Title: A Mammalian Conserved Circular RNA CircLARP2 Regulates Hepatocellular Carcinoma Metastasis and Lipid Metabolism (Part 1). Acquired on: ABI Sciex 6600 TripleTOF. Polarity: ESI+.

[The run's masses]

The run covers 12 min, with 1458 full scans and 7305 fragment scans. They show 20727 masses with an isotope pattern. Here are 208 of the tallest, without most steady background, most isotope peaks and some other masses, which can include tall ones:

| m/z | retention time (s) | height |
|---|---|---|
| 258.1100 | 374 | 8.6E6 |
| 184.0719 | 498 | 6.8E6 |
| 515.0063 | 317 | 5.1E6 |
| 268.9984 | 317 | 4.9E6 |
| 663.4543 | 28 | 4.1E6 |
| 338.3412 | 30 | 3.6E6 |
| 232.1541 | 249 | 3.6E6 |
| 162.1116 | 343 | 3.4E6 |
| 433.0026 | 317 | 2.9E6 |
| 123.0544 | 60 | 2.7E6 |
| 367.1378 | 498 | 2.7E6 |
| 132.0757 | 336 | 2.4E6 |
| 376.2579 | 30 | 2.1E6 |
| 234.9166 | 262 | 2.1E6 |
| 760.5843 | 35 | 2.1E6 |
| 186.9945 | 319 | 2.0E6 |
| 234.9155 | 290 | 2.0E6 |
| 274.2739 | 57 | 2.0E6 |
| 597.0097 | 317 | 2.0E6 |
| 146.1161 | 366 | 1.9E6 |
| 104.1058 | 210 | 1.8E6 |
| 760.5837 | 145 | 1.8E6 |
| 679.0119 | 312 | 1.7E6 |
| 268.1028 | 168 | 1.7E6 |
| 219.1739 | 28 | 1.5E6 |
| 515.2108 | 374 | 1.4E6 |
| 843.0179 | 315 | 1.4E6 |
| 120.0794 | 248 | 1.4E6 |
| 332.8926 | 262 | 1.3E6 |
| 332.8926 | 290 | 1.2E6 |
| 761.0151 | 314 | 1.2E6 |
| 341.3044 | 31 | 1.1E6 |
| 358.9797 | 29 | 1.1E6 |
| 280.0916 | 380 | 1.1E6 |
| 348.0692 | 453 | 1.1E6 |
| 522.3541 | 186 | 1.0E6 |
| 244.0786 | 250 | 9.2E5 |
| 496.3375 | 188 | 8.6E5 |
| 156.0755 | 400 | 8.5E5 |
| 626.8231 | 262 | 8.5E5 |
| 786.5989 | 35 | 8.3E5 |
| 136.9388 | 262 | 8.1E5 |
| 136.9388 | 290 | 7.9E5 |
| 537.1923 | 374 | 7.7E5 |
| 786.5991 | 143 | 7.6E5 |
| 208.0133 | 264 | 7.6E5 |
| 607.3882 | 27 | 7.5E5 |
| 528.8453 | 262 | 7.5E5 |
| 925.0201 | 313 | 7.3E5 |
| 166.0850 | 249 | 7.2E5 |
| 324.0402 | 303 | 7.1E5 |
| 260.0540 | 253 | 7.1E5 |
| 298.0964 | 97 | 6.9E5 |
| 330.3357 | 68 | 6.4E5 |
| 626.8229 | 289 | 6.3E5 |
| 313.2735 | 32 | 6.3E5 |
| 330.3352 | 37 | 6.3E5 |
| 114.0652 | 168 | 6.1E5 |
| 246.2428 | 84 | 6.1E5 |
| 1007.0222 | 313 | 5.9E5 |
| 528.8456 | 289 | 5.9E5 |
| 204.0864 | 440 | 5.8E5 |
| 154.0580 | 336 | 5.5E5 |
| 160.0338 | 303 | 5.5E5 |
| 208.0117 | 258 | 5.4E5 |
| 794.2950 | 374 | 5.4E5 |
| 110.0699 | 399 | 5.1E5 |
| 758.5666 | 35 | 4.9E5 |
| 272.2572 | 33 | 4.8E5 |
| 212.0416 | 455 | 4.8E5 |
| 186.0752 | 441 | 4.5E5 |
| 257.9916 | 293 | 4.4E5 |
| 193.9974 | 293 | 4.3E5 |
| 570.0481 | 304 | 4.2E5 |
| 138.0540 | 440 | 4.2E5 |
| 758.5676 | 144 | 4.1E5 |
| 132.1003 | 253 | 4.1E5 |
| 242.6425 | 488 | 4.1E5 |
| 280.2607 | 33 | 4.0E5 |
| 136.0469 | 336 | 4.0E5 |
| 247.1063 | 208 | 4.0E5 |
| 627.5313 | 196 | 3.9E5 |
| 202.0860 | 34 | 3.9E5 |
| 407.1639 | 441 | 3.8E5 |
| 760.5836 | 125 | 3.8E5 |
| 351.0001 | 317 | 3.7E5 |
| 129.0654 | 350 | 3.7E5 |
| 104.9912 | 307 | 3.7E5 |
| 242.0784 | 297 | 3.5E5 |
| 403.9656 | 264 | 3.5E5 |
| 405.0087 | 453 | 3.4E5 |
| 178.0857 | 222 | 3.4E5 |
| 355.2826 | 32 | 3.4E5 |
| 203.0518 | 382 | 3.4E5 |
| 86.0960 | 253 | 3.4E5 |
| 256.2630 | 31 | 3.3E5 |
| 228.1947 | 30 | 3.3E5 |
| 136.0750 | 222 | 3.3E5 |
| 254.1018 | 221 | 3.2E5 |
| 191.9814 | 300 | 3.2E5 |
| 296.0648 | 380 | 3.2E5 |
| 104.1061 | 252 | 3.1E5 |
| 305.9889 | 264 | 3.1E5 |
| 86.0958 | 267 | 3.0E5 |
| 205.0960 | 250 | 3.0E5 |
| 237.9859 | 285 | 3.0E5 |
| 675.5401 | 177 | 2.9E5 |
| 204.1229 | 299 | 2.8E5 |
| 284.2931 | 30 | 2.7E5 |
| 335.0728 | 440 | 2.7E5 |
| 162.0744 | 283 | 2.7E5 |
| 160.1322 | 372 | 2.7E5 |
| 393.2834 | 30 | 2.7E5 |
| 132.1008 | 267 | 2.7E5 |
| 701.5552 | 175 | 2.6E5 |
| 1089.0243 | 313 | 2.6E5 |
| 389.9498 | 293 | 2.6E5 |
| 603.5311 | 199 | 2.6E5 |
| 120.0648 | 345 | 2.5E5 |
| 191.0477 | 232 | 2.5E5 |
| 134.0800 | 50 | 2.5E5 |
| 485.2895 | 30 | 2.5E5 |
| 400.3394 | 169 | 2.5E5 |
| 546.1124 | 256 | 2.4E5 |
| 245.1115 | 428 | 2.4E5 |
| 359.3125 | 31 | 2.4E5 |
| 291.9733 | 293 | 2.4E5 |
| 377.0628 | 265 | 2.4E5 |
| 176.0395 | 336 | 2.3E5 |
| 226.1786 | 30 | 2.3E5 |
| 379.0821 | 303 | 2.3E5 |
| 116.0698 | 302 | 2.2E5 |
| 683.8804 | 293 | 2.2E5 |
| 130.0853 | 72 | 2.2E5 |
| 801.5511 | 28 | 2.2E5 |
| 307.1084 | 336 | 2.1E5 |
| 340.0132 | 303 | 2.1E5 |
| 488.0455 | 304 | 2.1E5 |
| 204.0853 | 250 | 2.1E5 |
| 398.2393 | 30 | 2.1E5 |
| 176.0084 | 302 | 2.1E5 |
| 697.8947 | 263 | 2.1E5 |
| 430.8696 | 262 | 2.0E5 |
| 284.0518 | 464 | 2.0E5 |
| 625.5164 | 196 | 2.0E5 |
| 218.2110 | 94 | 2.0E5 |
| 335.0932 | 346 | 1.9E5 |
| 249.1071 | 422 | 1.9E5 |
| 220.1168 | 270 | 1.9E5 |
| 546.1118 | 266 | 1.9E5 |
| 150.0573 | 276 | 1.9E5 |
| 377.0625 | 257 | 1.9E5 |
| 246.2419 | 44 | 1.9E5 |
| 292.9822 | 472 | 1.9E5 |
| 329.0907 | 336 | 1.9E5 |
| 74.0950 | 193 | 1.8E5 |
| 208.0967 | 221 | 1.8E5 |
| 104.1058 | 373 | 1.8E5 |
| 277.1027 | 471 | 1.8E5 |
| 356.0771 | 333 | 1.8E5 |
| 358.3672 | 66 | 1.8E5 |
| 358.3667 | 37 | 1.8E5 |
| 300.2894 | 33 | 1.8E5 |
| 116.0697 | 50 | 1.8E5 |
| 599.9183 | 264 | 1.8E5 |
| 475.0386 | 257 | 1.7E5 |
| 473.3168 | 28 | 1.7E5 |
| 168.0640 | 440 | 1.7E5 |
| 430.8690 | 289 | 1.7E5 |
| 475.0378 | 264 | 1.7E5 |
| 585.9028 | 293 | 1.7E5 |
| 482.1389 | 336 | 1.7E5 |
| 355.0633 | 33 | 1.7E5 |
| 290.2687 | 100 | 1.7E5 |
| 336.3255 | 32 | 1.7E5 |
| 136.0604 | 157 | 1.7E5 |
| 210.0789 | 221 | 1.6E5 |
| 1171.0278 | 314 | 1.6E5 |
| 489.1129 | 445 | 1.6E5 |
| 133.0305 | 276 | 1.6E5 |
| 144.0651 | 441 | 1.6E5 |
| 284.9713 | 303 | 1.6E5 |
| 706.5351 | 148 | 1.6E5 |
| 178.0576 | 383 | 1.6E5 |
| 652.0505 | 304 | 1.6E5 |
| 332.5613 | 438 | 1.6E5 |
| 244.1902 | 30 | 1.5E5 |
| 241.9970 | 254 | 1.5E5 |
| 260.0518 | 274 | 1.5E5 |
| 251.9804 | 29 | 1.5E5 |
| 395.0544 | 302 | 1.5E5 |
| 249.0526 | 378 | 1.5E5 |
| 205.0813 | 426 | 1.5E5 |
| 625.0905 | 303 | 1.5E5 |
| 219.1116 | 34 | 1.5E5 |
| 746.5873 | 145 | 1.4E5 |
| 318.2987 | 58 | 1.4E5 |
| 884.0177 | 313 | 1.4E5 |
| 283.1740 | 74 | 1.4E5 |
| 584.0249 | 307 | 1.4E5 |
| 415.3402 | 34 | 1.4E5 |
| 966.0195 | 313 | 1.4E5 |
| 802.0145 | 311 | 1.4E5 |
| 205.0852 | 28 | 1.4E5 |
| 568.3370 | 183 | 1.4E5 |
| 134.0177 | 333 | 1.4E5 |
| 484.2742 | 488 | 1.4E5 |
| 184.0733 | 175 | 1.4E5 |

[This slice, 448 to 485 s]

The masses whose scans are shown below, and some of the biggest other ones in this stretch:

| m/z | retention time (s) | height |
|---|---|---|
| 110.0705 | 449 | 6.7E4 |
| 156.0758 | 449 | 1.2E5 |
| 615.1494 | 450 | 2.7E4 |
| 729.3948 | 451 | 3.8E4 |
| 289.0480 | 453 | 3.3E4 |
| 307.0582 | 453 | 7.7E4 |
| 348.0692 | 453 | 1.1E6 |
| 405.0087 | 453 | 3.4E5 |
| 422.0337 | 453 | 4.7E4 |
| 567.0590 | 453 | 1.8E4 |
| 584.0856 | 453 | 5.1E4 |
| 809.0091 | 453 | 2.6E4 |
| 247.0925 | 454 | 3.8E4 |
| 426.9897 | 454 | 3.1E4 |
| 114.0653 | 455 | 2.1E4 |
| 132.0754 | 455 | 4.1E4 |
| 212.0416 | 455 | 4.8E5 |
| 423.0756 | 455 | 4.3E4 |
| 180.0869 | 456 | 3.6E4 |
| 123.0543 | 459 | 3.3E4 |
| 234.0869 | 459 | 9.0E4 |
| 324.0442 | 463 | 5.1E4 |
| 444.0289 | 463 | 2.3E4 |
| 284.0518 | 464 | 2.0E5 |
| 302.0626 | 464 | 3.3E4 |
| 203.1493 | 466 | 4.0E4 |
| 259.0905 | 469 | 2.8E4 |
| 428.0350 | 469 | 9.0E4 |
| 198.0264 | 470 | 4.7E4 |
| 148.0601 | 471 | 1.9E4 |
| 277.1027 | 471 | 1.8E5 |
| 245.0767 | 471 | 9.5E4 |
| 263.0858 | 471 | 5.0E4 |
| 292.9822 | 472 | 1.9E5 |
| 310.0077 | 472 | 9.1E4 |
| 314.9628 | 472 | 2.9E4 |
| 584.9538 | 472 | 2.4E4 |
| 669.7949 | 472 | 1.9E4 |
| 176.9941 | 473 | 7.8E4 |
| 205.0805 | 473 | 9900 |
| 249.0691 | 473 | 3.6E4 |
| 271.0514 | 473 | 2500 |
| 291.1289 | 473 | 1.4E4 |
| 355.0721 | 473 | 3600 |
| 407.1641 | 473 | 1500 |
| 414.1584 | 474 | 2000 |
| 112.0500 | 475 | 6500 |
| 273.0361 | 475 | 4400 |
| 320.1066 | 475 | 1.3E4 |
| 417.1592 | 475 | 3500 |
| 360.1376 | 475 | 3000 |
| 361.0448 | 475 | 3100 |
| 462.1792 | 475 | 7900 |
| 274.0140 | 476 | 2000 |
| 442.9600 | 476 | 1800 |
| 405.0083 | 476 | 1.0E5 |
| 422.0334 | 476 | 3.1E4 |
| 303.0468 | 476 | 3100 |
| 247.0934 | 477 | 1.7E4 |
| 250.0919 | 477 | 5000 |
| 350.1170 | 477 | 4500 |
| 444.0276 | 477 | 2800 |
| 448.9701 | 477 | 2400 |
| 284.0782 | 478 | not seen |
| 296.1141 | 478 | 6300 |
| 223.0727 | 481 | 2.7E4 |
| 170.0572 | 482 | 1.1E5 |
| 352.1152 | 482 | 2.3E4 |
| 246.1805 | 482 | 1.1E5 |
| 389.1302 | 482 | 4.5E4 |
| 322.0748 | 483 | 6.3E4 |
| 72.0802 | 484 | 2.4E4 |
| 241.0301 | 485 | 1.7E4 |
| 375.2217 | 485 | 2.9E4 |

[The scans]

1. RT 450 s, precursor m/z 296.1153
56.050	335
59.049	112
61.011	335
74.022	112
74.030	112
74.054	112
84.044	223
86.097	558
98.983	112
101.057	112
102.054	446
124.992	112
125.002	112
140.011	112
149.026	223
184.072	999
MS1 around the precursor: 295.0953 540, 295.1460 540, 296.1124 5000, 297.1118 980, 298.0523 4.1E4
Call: Low-mass fragments fit 102.054 C4H8NO2+, 86.097 C5H12N+, 84.044 C4H6NO+, 59.049 C3H7O+, 56.050 C3H6N+.

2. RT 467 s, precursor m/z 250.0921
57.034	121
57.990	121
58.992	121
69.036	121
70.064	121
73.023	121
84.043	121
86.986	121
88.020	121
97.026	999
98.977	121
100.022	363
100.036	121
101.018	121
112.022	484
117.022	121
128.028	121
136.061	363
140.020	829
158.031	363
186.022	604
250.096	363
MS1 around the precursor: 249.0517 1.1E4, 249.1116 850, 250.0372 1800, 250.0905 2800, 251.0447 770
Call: Ion formula probably C10H12N5O3+. May be an in-source fragment.
Peak formulas, by exact mass:
  m/z 250.096 C10H12N5O3+ (precursor)
  m/z 136.061 C5H6N5+
  m/z 57.034 C3H5O+

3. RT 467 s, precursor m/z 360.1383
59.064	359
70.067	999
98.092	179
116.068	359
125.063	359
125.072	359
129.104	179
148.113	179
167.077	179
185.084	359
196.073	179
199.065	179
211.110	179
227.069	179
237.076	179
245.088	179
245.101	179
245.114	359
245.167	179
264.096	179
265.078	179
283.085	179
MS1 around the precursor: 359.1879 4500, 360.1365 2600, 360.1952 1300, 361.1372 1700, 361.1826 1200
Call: Ion formula probably C14H22N3O8+. Another ion of the same compound would help confirm this.

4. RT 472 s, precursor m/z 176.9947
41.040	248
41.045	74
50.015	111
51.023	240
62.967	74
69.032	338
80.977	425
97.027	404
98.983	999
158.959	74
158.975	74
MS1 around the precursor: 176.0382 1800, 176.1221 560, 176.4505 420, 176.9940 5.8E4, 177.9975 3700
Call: Likely formula C5H5O5P ([M+H]+, ion C5H6O5P+).

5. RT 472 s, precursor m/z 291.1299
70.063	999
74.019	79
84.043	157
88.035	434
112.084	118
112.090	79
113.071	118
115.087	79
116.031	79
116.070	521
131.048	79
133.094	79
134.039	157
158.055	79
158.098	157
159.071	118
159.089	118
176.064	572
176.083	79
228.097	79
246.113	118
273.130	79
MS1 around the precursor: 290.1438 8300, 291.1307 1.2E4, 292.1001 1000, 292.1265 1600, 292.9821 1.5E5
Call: Ion formula probably C10H19N4O6+. A better scan would help confirm this.

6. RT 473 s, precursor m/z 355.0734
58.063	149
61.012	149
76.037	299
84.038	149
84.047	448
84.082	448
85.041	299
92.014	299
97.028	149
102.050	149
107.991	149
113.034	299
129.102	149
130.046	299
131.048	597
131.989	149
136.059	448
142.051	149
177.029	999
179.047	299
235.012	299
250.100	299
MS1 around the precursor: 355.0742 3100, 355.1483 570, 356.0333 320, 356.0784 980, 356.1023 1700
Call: Low-mass fragments fit 85.041 C3H5N2O+, 84.082 C5H10N+.

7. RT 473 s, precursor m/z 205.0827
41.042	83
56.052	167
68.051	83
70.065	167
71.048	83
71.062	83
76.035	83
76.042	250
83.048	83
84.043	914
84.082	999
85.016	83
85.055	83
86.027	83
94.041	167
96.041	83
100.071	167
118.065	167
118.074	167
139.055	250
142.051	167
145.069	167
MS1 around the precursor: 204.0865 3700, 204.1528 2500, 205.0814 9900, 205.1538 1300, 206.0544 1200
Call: Ion formula probably C7H13N2O5+. A better scan would help confirm this.
Chance of each structure for C7H12N2O5 [M+H]+:
  Glutamylglycine, NC(CCC(=O)NCC(=O)O)C(=O)O 0.16
  glycyl-glutamate, NCC(=O)NC(CCC(=O)O)C(=O)O 0.06
  NC(CCC(=O)O)C(=O)NCC(=O)O 0.05
  other 0.73
Peak formulas, by exact mass:
  m/z 142.051 C6H8NO3+
  m/z 84.082 C5H10N+
  m/z 84.043 C4H6NO+
  m/z 83.048 C5H7O+
  m/z 71.048 C4H7O+
  m/z 70.065 C4H8N+

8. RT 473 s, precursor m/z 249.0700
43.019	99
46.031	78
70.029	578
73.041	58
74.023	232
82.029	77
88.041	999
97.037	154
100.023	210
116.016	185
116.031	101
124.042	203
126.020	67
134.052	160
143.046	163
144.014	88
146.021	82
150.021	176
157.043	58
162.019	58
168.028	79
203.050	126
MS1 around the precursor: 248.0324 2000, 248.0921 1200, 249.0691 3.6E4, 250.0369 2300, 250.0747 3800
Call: Low-mass fragments fit 88.041 C3H6NO2+, 82.029 C4H4NO+, 74.023 C2H4NO2+, 73.041 C2H5N2O+, 70.029 C3H4NO+.

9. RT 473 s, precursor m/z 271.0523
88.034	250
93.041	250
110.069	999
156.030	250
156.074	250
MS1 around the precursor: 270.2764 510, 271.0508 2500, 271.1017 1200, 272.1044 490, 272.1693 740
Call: Formula candidates: C8H12N2NaO7+ 0.21.

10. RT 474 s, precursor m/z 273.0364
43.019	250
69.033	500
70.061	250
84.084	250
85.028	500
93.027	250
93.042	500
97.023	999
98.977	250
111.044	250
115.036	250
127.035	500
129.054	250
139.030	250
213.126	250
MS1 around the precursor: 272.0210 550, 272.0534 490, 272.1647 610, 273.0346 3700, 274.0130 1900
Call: Ion formula C7H14O9P+; adduct and structure open. A better scan would help confirm this. Some main peaks are unassigned, so the spectrum may be mixed.

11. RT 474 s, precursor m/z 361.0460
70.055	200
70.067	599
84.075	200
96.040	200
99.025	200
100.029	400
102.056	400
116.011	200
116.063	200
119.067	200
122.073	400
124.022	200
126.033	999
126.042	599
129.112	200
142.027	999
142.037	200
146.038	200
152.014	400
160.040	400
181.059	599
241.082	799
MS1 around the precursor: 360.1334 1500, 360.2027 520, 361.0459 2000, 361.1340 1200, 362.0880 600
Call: Likely formula C11H18N2O7S ([M+K]+, ion C11H18KN2O7S+). Likely class: Carboxylic acids and derivatives. Another ion of the same compound would help confirm this. The spectrum may be mixed.
Peak formulas, by exact mass:
  m/z 181.059 C8H9N2O3+
  m/z 160.040 C9H6NO2+
  m/z 146.038 C7H9KN+
  m/z 124.022 C6H6NS+
  m/z 116.011 C2H7KNO2+
  m/z 102.056 C4H8NO2+
  m/z 99.025 C5H7S+

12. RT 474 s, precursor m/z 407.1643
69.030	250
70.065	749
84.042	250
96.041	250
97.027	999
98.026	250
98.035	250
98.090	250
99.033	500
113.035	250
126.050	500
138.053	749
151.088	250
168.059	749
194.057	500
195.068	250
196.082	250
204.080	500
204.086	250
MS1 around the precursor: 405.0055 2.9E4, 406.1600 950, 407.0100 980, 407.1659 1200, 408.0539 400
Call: Ion formula probably C16H27N2O10+. The spectrum may be mixed.
Peak formulas, by exact mass:
  m/z 204.086 C8H14NO5+
  m/z 204.080 C15H10N+
  m/z 196.082 C6H14NO6+
  m/z 113.035 C4H5N2O2+
  m/z 97.027 C5H5O2+
  m/z 70.065 C4H8N+

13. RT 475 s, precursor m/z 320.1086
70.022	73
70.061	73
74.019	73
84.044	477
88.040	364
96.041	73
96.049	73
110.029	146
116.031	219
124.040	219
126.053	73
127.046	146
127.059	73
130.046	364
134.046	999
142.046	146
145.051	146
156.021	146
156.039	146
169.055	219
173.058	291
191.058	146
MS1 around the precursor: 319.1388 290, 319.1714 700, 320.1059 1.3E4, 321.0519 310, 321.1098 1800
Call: Low-mass fragments fit 88.040 C3H6NO2+, 84.044 C4H6NO+.

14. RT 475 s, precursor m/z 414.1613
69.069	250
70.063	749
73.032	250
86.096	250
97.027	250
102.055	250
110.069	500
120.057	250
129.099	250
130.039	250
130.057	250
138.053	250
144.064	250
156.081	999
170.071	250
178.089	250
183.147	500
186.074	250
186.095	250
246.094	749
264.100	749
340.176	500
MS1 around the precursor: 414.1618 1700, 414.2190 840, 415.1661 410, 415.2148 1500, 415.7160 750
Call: Low-mass fragments fit 156.081 C11H10N+, 102.055 C4H8NO2+, 86.096 C5H12N+, 69.069 C5H9+. The spectrum may be mixed.

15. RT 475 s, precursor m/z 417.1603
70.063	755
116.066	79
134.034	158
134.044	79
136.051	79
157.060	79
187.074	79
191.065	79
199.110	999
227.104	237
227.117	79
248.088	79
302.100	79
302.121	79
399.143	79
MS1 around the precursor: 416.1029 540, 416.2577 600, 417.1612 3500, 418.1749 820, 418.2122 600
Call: Ion formula probably C16H25N4O9+.
Peak formulas, by exact mass:
  m/z 302.100 C11H16N3O7+
  m/z 248.088 C8H14N3O6+
  m/z 227.117 C14H15N2O+
  m/z 191.065 C6H11N2O5+
  m/z 157.060 C6H9N2O3+
  m/z 136.051 C6H6N3O+
  m/z 134.044 C4H8NO4+
  m/z 134.034 C6H4N3O+

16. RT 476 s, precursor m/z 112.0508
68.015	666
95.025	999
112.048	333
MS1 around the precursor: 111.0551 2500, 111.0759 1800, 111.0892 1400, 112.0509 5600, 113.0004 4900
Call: Likely formula C4H5N3O ([M+H]+, ion C4H6N3O+).
Chance of each structure for C4H5N3O [M+H]+:
  Cytosine, N=c1ccnc(O)[nH]1 0.14
  other 0.86
Peak formulas, by exact mass:
  m/z 95.025 C4H3N2O+

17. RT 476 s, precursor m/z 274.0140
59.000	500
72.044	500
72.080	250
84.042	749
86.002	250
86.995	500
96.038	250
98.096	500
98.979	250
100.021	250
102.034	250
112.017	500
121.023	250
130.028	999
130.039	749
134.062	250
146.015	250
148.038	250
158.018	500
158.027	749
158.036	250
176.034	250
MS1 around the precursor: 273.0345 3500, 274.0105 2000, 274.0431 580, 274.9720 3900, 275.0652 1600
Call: Low-mass fragments fit 102.034 C7H4N+, 72.080 C4H10N+, 72.044 C3H6NO+. Formula candidates: C11H9NNaO4S+ 0.11.

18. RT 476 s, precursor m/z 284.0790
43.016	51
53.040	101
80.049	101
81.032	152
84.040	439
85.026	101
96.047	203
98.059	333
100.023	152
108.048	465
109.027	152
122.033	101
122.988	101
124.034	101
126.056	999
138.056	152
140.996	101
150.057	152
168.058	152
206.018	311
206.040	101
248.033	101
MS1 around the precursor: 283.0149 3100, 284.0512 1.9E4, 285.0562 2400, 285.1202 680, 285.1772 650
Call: Precursor loses C6H8O6 to 108.048. Low-mass fragments fit 80.049 C5H6N+.

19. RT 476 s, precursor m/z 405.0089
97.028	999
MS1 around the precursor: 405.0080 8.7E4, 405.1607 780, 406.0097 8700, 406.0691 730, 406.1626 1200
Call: Putatively Uridine 5'-diphosphate (C9H14N2O12P2, [M+H]+): O=c1ccn(C2OC(COP(=O)(O)OP(=O)(O)O)C(O)C2O)c(=O)[nH]1. Belongs to Nucleosides, nucleotides, and analogues > Pyrimidine nucleotides.
Peak formulas, by exact mass:
  m/z 97.028 C5H5O2+

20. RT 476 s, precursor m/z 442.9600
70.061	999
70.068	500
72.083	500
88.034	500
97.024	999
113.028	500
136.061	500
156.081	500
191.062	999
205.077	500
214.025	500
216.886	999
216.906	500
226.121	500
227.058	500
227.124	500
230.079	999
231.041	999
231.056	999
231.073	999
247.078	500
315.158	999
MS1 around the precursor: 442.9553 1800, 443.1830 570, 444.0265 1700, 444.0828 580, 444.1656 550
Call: Ion formula probably C9H14KN2O12P2+. Another ion of the same compound would help confirm this.

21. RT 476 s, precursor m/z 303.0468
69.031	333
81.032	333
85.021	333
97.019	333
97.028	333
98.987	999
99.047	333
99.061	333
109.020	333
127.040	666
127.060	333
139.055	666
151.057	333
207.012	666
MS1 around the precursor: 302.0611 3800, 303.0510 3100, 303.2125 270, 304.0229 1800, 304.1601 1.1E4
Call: Ion formula probably C8H16O10P+. Some main peaks are unassigned, so the spectrum may be mixed.

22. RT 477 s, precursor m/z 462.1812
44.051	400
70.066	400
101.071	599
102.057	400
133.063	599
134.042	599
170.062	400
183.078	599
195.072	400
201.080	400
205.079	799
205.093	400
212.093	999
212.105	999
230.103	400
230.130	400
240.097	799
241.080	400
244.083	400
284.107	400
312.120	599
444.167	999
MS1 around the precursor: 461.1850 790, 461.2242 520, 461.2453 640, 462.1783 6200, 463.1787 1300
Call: Low-mass fragments fit 101.071 C4H9N2O+, 70.066 C4H8N+.

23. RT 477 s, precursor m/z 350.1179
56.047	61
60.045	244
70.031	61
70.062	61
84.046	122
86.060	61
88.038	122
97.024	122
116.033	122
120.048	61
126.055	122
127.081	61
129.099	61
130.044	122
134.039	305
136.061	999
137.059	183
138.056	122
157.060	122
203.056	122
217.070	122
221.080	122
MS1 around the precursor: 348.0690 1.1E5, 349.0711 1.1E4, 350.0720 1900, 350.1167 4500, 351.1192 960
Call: Low-mass fragments fit 116.033 C4H6NO3+, 88.038 C3H6NO2+, 86.060 C4H8NO+, 60.045 C2H6NO+.

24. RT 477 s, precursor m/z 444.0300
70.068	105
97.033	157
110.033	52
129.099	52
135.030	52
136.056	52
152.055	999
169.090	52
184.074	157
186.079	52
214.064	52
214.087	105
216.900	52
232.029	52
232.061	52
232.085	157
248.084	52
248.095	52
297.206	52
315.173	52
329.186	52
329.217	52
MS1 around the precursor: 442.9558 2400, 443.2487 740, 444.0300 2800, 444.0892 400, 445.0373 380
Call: Ion formula C10H16N5O11P2+; adduct and structure open. Likely class: Purine nucleotides.
Chance of each structure for C10H15N5O11P2 [M+H]+:
  Guanosine diphosphate, Nc1nc(=O)c2ncn(C3OC(COP(=O)(O)OP(=O)(O)O)C(O)C3O)c2[nH]1 0.36
  Nc1nc2c(ncn2C2OC(COP(=O)(O)O)C(OP(=O)(O)O)C2O)c(=O)[nH]1 0.07
  Nc1nc2c(ncn2C2OC(CO)C(OP(=O)(O)OP(=O)(O)O)C2O)c(=O)[nH]1 0.07
  Nc1nc2c(ncn2C2OC(CO)C(OP(=O)(O)O)C2OP(=O)(O)O)c(=O)[nH]1 0.06
  Nc1nc2c(ncn2C2OC(COP(=O)(O)O)C(O)C2OP(=O)(O)O)c(=O)[nH]1 0.03
  other 0.41
Peak formulas, by exact mass:
  m/z 232.085 C8H15N3O3P+
  m/z 110.033 C4H4N3O+

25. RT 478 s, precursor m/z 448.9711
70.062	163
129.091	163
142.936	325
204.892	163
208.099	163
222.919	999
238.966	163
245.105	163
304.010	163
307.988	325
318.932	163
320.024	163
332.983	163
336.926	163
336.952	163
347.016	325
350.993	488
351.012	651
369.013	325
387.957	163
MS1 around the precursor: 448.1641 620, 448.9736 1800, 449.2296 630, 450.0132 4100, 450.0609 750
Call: Comes out with scan 19, and together they fit one molecule, C9H14N2O12P2, as [M+H]+ there and [M+2Na-H]+ here. From this scan alone: Precursor loses SO3 to 369.013, H3PO4 to 350.993.

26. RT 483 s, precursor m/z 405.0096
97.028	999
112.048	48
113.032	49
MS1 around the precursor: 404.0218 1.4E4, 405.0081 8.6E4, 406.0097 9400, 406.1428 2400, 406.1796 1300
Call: [M+H]+ of C9H14N2O12P2: Uridine 5'-diphosphate, O=c1ccn(C2OC(COP(=O)(O)OP(=O)(O)O)C(O)C2O)c(=O)[nH]1, or an isomer much like it. Likely class: Pyrimidine nucleotides.
Peak formulas, by exact mass:
  m/z 97.028 C5H5O2+

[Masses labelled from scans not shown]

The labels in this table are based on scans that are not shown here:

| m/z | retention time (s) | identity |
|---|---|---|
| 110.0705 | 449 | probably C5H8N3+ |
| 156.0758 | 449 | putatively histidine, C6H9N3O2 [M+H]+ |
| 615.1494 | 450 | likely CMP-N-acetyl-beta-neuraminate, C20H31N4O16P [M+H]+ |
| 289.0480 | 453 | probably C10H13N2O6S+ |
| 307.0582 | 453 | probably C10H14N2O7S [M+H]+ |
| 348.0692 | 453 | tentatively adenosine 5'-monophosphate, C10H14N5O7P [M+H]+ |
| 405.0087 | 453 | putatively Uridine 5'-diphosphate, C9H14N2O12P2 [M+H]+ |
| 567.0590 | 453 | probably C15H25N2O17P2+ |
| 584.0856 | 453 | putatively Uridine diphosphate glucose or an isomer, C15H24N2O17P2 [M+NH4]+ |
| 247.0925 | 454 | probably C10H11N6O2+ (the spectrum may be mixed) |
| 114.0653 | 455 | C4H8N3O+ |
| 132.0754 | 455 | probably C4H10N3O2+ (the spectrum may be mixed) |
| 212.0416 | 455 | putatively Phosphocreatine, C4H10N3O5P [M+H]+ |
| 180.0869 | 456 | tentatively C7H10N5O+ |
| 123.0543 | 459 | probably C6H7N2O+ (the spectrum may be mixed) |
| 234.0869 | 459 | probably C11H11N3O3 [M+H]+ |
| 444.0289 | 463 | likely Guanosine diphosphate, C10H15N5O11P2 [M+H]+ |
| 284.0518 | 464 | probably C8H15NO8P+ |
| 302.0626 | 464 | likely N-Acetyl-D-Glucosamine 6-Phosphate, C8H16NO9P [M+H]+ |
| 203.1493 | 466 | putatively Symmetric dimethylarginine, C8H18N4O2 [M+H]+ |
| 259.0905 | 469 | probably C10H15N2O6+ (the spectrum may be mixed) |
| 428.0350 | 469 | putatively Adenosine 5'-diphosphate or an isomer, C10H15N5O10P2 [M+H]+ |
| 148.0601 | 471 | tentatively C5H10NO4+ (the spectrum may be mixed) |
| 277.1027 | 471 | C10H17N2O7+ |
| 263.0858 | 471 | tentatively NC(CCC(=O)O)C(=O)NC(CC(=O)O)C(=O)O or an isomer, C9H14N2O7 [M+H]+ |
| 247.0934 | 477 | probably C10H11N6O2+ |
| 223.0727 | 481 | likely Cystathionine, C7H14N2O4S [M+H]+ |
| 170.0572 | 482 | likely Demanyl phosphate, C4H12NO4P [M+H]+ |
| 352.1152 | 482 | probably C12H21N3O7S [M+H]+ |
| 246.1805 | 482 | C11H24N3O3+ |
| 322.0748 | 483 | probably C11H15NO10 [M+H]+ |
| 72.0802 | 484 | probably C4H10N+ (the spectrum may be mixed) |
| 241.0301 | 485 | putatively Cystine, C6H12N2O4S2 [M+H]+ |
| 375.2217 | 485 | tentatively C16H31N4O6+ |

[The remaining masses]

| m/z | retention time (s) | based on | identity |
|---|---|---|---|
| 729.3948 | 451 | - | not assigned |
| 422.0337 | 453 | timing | probably [M+NH4]+ of the molecule that gives 405.0087 (putatively Uridine 5'-diphosphate) |
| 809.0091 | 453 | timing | probably [2M+H]+ of the molecule that gives 405.0087 (putatively Uridine 5'-diphosphate) |
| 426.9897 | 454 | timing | probably [M+Na]+ of the molecule that gives 405.0087 (putatively Uridine 5'-diphosphate) |
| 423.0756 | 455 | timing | probably [2M+H]+ of the molecule that gives 212.0416 (putatively Phosphocreatine) |
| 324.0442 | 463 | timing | probably [M+Na]+ of the molecule that gives 302.0626 (likely N-Acetyl-D-Glucosamine 6-Phosphate) |
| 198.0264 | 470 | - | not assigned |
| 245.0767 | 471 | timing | probably [M+H-H2O]+ of the molecule that gives 263.0858 (tentatively NC(CCC(=O)O)C(=O)NC(CC(=O)O)C(=O)O or an isomer) |
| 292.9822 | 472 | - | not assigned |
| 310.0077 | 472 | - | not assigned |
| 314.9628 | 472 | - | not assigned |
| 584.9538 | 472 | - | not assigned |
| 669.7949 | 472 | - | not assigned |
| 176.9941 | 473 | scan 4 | probably C5H5O5P [M+H]+ |
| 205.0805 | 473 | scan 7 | tentatively C7H13N2O5+ |
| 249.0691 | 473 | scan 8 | not assigned |
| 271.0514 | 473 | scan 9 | not assigned |
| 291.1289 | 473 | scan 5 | tentatively C10H19N4O6+ |
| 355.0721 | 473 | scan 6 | not assigned |
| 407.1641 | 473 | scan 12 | tentatively C16H27N2O10+ (the spectrum may be mixed) |
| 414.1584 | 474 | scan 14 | not assigned |
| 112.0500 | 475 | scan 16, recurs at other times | probably C4H5N3O [M+H]+ (perhaps background, or a peak's tail) |
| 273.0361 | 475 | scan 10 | probably C7H14O9P+ (the spectrum may be mixed) |
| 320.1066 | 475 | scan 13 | not assigned |
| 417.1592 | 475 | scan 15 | tentatively C16H25N4O9+ |
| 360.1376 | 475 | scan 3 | tentatively C14H22N3O8+ |
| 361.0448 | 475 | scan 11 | probably C11H18N2O7S [M+K]+ (the spectrum may be mixed) |
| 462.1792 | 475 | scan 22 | not assigned |
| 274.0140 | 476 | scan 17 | not assigned |
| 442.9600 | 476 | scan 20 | tentatively C9H14KN2O12P2+ |
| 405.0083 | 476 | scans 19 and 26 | putatively Uridine 5'-diphosphate, C9H14N2O12P2 [M+H]+ |
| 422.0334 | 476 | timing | probably [M+NH4]+ of the molecule that gives 405.0083 (putatively Uridine 5'-diphosphate) |
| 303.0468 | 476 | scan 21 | tentatively C8H16O10P+ (the spectrum may be mixed) |
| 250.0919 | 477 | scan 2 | tentatively C10H12N5O3+ |
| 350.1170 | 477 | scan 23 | not assigned |
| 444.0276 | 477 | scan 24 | C10H16N5O11P2+ |
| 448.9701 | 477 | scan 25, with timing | probably [M+2Na-H]+ of the molecule that gives 405.0083 (putatively Uridine 5'-diphosphate) |
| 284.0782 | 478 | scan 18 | not assigned |
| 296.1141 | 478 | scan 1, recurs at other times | not assigned (perhaps background, or a peak's tail) |
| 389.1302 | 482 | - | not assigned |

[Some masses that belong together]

- At 453 s, 4 masses probably come from one molecule, putatively Uridine 5'-diphosphate (C9H14N2O12P2): 405.0087 [M+H]+, 426.9897 [M+Na]+, 422.0337 [M+NH4]+ and 809.0091 [2M+H]+.
- At 455 s, 2 masses probably come from one molecule, putatively Phosphocreatine (C4H10N3O5P): 212.0416 [M+H]+ and 423.0756 [2M+H]+.
- At 464 s, 2 masses probably come from one molecule, likely N-Acetyl-D-Glucosamine 6-Phosphate (C8H16NO9P): 302.0626 [M+H]+ and 324.0442 [M+Na]+.
- At 471 s, 2 masses probably come from one molecule, tentatively NC(CCC(=O)O)C(=O)NC(CC(=O)O)C(=O)O or an isomer (C9H14N2O7): 263.0858 [M+H]+ and 245.0767 [M+H-H2O]+.
- At 476 s, 3 masses probably come from one molecule, putatively Uridine 5'-diphosphate (C9H14N2O12P2): 405.0083 [M+H]+, 422.0334 [M+NH4]+ and 448.9701 [M+2Na-H]+.